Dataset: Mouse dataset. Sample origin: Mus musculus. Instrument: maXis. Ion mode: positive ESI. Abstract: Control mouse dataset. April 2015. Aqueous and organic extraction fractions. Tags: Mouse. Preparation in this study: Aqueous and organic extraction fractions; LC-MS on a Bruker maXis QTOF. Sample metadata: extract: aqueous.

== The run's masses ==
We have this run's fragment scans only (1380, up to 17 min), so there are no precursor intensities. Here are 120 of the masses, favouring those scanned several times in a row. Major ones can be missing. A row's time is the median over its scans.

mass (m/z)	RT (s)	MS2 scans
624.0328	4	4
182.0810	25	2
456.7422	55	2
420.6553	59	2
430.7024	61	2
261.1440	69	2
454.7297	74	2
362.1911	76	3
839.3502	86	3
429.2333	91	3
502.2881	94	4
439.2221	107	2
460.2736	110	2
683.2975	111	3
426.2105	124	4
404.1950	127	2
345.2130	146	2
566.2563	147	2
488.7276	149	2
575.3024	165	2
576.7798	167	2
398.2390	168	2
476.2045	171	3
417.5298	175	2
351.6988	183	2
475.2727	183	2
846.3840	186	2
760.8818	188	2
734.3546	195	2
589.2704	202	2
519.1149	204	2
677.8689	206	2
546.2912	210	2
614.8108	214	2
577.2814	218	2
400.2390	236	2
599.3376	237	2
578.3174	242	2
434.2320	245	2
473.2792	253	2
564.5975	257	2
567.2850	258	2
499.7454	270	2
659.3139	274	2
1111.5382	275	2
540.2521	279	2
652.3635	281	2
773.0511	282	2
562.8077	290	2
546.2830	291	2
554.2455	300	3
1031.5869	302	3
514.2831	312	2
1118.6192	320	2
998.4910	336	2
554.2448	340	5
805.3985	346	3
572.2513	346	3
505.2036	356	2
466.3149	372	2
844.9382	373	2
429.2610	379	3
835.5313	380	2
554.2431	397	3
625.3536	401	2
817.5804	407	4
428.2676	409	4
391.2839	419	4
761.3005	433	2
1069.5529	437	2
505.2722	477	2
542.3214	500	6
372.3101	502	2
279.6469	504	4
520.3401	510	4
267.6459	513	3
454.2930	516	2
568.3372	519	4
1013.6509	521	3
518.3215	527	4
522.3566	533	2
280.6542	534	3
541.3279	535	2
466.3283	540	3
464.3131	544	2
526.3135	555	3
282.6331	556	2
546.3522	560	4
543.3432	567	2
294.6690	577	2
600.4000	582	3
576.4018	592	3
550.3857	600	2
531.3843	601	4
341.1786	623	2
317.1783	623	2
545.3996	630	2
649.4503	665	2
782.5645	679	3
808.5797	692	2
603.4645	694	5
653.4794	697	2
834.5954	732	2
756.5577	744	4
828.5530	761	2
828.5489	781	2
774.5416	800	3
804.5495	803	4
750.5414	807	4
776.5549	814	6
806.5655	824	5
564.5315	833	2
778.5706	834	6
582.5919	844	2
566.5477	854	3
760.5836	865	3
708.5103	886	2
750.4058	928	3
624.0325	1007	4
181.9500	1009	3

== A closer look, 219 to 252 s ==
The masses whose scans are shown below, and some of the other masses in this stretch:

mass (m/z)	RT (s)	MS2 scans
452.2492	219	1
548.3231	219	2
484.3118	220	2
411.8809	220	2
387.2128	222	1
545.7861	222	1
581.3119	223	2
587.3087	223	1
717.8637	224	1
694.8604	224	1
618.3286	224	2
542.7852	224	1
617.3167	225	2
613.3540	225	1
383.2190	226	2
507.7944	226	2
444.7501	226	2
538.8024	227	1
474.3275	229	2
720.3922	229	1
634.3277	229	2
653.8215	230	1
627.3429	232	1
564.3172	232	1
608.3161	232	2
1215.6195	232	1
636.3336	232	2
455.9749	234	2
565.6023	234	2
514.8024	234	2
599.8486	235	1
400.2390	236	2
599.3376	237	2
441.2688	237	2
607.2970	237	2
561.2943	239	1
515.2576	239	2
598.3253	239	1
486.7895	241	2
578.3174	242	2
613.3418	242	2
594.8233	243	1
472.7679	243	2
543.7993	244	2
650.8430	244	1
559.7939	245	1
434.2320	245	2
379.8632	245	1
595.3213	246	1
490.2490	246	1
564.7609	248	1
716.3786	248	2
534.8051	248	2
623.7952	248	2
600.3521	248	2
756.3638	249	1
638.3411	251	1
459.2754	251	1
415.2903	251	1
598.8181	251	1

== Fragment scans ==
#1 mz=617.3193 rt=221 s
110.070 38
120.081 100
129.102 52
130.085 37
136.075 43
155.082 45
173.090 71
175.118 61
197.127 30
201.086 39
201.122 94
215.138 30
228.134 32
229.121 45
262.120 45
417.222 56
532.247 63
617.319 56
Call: No formula scored well. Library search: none.

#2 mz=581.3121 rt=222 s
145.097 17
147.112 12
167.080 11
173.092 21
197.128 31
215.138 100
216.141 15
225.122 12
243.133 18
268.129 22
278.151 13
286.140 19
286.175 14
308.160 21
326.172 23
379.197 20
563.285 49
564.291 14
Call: Small ions: 147.112 C6H15N2O2+. No formula scored well. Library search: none.

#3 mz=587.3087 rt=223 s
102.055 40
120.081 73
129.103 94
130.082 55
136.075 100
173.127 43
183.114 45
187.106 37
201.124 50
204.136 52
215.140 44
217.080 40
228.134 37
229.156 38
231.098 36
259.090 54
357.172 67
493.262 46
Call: Small ions: 102.055 C4H8NO2+. No formula scored well. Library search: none.

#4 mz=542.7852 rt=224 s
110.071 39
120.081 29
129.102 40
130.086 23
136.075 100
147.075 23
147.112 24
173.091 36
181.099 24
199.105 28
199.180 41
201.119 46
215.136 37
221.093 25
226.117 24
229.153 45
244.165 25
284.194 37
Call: Small ions: 147.075 C5H11N2O3+. No formula scored well. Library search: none.

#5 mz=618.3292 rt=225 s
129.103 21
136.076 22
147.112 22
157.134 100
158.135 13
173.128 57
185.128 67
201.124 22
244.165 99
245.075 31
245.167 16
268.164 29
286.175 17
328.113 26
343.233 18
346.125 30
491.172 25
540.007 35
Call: No formula scored well. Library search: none.

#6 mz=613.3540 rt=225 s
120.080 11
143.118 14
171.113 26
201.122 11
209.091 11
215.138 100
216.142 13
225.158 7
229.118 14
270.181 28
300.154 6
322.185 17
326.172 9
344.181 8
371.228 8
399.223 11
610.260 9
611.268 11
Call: Tentative composition C28H49N6O9+. Confidence 0.65.
Assigned peaks: 143.118 = C7H15N2O+; 171.113 = C8H15N2O2+; 201.122 = C9H17N2O3+; 209.091 = C10H13N2O3+; 215.138 = C10H19N2O3+; 270.181 = C13H24N3O3+; 300.154 = C13H22N3O5+; 326.172 = C15H24N3O5+

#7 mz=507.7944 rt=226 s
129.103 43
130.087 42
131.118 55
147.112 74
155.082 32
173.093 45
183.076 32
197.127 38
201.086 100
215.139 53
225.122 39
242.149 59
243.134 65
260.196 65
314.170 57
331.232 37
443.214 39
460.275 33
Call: No formula scored well. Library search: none.

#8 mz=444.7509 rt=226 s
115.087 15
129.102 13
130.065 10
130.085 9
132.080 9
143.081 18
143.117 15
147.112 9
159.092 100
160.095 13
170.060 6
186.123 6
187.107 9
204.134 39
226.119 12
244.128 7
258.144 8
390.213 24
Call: Small ions: 130.065 C9H8N+, 115.087 C5H11N2O+. No formula scored well. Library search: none.

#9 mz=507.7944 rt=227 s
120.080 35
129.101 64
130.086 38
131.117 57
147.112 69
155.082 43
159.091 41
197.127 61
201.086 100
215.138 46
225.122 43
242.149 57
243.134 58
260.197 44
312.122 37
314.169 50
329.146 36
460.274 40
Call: Small ions: 147.112 C6H15N2O2+. No formula scored well. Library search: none.

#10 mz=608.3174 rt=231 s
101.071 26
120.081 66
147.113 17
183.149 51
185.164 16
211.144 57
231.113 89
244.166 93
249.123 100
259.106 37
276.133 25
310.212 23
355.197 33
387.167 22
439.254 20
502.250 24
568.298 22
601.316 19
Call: Small ions: 101.071 C4H9N2O+. No formula scored well. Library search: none.

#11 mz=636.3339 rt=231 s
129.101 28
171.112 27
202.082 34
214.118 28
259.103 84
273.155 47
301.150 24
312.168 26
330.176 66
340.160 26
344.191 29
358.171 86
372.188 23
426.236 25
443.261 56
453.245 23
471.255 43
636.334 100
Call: Ion C29H46N7O9+, likely [M+H]+ of C29H45N7O9; structure open. Confidence 0.91. Likely class: Polypeptides.
Assigned peaks: 171.112 = C8H15N2O2+; 214.118 = C9H16N3O3+; 273.155 = C11H21N4O4+; 636.334 = precursor

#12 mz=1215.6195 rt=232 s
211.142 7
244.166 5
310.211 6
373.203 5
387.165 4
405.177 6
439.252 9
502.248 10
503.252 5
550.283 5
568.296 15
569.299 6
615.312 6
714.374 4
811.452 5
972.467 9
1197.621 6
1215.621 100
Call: No formula scored well. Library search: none.

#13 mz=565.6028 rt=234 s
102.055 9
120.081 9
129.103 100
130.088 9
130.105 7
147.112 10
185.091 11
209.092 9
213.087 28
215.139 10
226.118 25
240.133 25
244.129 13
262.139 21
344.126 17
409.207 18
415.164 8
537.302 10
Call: Small ions: 147.112 C6H15N2O2+, 130.088 C6H12NO2+, 102.055 C4H8NO2+. No formula scored well. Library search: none.

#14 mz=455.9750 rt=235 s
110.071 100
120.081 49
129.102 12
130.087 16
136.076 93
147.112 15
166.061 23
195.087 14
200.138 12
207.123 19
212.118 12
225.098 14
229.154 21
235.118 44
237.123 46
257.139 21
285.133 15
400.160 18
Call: Small ions: 147.112 C6H15N2O2+. No formula scored well. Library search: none.

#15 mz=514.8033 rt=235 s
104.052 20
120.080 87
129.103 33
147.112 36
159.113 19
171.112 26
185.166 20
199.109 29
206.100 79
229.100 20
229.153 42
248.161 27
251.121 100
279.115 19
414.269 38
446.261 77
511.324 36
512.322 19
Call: Small ions: 147.112 C6H15N2O2+. No formula scored well. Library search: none.

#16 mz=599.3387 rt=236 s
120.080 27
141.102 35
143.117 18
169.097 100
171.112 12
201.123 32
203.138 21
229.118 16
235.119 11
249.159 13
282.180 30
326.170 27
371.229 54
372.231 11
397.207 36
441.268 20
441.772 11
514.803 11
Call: Ion C27H47N6O9+, likely [M+H]+ of C27H46N6O9; structure open. Confidence 0.92.
Assigned peaks: 141.102 = C7H13N2O+; 143.117 = C7H15N2O+; 169.097 = C8H13N2O2+; 201.123 = C9H17N2O3+; 203.138 = C9H19N2O3+; 249.159 = C14H21N2O2+; 282.180 = C14H24N3O3+; 326.170 = C15H24N3O5+

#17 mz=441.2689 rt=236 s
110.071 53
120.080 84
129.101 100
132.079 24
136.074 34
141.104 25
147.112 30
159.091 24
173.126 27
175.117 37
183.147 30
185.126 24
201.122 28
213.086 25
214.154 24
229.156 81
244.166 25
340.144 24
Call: Small ions: 147.112 C6H15N2O2+. No formula scored well. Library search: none.

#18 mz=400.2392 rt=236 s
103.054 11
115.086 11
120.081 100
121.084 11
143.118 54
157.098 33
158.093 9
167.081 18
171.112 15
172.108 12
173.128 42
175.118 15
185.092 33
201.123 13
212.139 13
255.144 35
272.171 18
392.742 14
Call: Small ions: 115.086 C5H11N2O+, 103.054 C8H7+. No formula scored well. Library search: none.

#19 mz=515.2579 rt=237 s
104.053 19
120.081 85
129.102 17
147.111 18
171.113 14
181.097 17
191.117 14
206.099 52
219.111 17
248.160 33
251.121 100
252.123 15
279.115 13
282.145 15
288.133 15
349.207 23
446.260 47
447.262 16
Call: Small ions: 147.111 C6H15N2O2+. No formula scored well. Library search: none.

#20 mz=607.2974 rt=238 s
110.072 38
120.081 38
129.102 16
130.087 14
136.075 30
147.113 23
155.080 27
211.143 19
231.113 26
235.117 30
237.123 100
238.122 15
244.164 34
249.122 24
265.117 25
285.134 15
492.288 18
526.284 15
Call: No formula scored well. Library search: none.

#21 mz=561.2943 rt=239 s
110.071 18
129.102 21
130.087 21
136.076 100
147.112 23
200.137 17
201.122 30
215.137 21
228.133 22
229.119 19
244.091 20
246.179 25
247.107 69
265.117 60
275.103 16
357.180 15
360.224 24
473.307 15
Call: Tentative composition C28H41N4O8+. Another ion of the same compound would help confirm this. Confidence 0.58.
Assigned peaks: 110.071 = C5H8N3+; 130.087 = C6H12NO2+; 136.076 = C8H10NO+; 147.112 = C6H15N2O2+; 200.137 = C9H18N3O2+; 201.122 = C9H17N2O3+; 228.133 = C10H18N3O3+; 229.119 = C10H17N2O4+; 244.091 = C9H14N3O5+; 246.179 = C11H24N3O3+; 247.107 = C13H15N2O3+; 265.117 = C13H17N2O4+; 275.103 = C14H15N2O4+

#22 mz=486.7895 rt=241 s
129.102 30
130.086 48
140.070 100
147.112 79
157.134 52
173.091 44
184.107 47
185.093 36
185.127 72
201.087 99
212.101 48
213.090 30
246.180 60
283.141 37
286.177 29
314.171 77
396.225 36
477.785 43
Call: No formula scored well. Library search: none.

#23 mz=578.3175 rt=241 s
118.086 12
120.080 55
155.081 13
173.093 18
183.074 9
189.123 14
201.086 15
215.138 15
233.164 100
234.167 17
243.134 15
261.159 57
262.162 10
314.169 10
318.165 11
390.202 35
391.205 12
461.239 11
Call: Ion C28H44N5O8+, likely [M+H]+ of C28H43N5O8; structure open. Confidence 0.87. Likely class: Carboxylic acids and derivatives.
Assigned peaks: 118.086 = C5H12NO2+; 155.081 = C7H11N2O2+; 173.093 = C7H13N2O3+; 189.123 = C8H17N2O3+; 201.086 = C8H13N2O4+; 215.138 = C10H19N2O3+; 233.164 = C14H21N2O+; 243.134 = C11H19N2O4+; 261.159 = C15H21N2O2+; 318.165 = C13H24N3O6+; 461.239 = C23H33N4O6+
Ranked candidates for C28H43N5O8 [M+H]+: CCC(C)C(NC(=O)C(N)Cc1ccccc1)C(=O)NC(CCC(=O)O)C(=O)NC(C)C(=O)NC(C(=O)O)C(C)C (in silico), p=8%; CC(C)CC(NC(=O)C(N)Cc1ccccc1)C(=O)NC(CCC(=O)O)C(=O)NC(C)C(=O)NC(C(=O)O)C(C)C (in silico), p=5%; something else, p=87%

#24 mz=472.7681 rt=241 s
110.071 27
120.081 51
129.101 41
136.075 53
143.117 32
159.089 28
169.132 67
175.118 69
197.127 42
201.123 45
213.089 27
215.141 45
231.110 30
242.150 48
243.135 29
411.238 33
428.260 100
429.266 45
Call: No formula scored well. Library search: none.

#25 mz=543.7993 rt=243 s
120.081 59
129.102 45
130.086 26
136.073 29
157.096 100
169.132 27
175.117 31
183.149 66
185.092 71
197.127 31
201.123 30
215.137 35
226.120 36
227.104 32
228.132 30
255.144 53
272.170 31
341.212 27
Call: No formula scored well. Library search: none.

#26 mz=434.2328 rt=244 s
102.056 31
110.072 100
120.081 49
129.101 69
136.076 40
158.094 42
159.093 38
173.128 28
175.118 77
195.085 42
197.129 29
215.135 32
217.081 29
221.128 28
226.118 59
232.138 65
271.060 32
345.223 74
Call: Small ions: 102.056 C4H8NO2+. No formula scored well. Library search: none.

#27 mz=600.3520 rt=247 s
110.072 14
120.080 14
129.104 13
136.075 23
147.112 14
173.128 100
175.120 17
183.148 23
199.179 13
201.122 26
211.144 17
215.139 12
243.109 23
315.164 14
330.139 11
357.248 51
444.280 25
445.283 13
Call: No formula scored well. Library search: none.

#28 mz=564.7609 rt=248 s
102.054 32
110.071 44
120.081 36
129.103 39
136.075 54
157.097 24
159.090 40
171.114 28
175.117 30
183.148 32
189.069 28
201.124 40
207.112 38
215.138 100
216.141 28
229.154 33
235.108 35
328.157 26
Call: Small ions: 102.054 C4H8NO2+. No formula scored well. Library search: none.

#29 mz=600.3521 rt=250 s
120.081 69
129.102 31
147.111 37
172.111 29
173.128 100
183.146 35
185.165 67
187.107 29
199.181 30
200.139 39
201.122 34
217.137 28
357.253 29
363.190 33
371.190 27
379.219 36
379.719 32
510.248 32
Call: Small ions: 147.111 C6H15N2O2+. No formula scored well. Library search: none.

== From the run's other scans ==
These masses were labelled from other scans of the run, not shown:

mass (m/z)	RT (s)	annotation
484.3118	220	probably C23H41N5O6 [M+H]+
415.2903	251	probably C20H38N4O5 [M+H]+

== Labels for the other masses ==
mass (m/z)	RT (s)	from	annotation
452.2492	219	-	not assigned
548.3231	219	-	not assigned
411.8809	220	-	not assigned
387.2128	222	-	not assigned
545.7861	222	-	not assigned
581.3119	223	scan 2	not assigned
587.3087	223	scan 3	not assigned
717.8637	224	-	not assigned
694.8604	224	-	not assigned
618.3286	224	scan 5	not assigned
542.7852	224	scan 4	not assigned
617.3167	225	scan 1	not assigned
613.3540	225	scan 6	tentatively C28H49N6O9+
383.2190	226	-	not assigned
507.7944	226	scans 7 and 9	not assigned
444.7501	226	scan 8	not assigned
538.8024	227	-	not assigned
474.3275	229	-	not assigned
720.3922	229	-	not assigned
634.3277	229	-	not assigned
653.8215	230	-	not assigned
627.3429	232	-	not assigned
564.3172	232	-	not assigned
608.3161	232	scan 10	not assigned
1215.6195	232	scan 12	not assigned
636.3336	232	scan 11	probably C29H45N7O9 [M+H]+
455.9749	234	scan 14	not assigned
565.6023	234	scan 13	not assigned
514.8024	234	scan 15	not assigned
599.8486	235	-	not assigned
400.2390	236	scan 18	not assigned
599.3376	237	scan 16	probably C27H46N6O9 [M+H]+
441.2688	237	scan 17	not assigned
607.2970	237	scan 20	not assigned
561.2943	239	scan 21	tentatively C28H41N4O8+
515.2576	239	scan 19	not assigned
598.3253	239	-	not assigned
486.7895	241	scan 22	not assigned
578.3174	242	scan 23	probably C28H43N5O8 [M+H]+
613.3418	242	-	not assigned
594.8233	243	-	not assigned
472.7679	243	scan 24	not assigned
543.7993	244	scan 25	not assigned
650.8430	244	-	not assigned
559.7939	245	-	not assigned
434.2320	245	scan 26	not assigned
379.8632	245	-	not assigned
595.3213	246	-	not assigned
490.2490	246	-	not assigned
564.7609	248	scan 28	not assigned
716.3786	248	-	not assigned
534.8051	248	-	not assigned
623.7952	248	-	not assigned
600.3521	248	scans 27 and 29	not assigned
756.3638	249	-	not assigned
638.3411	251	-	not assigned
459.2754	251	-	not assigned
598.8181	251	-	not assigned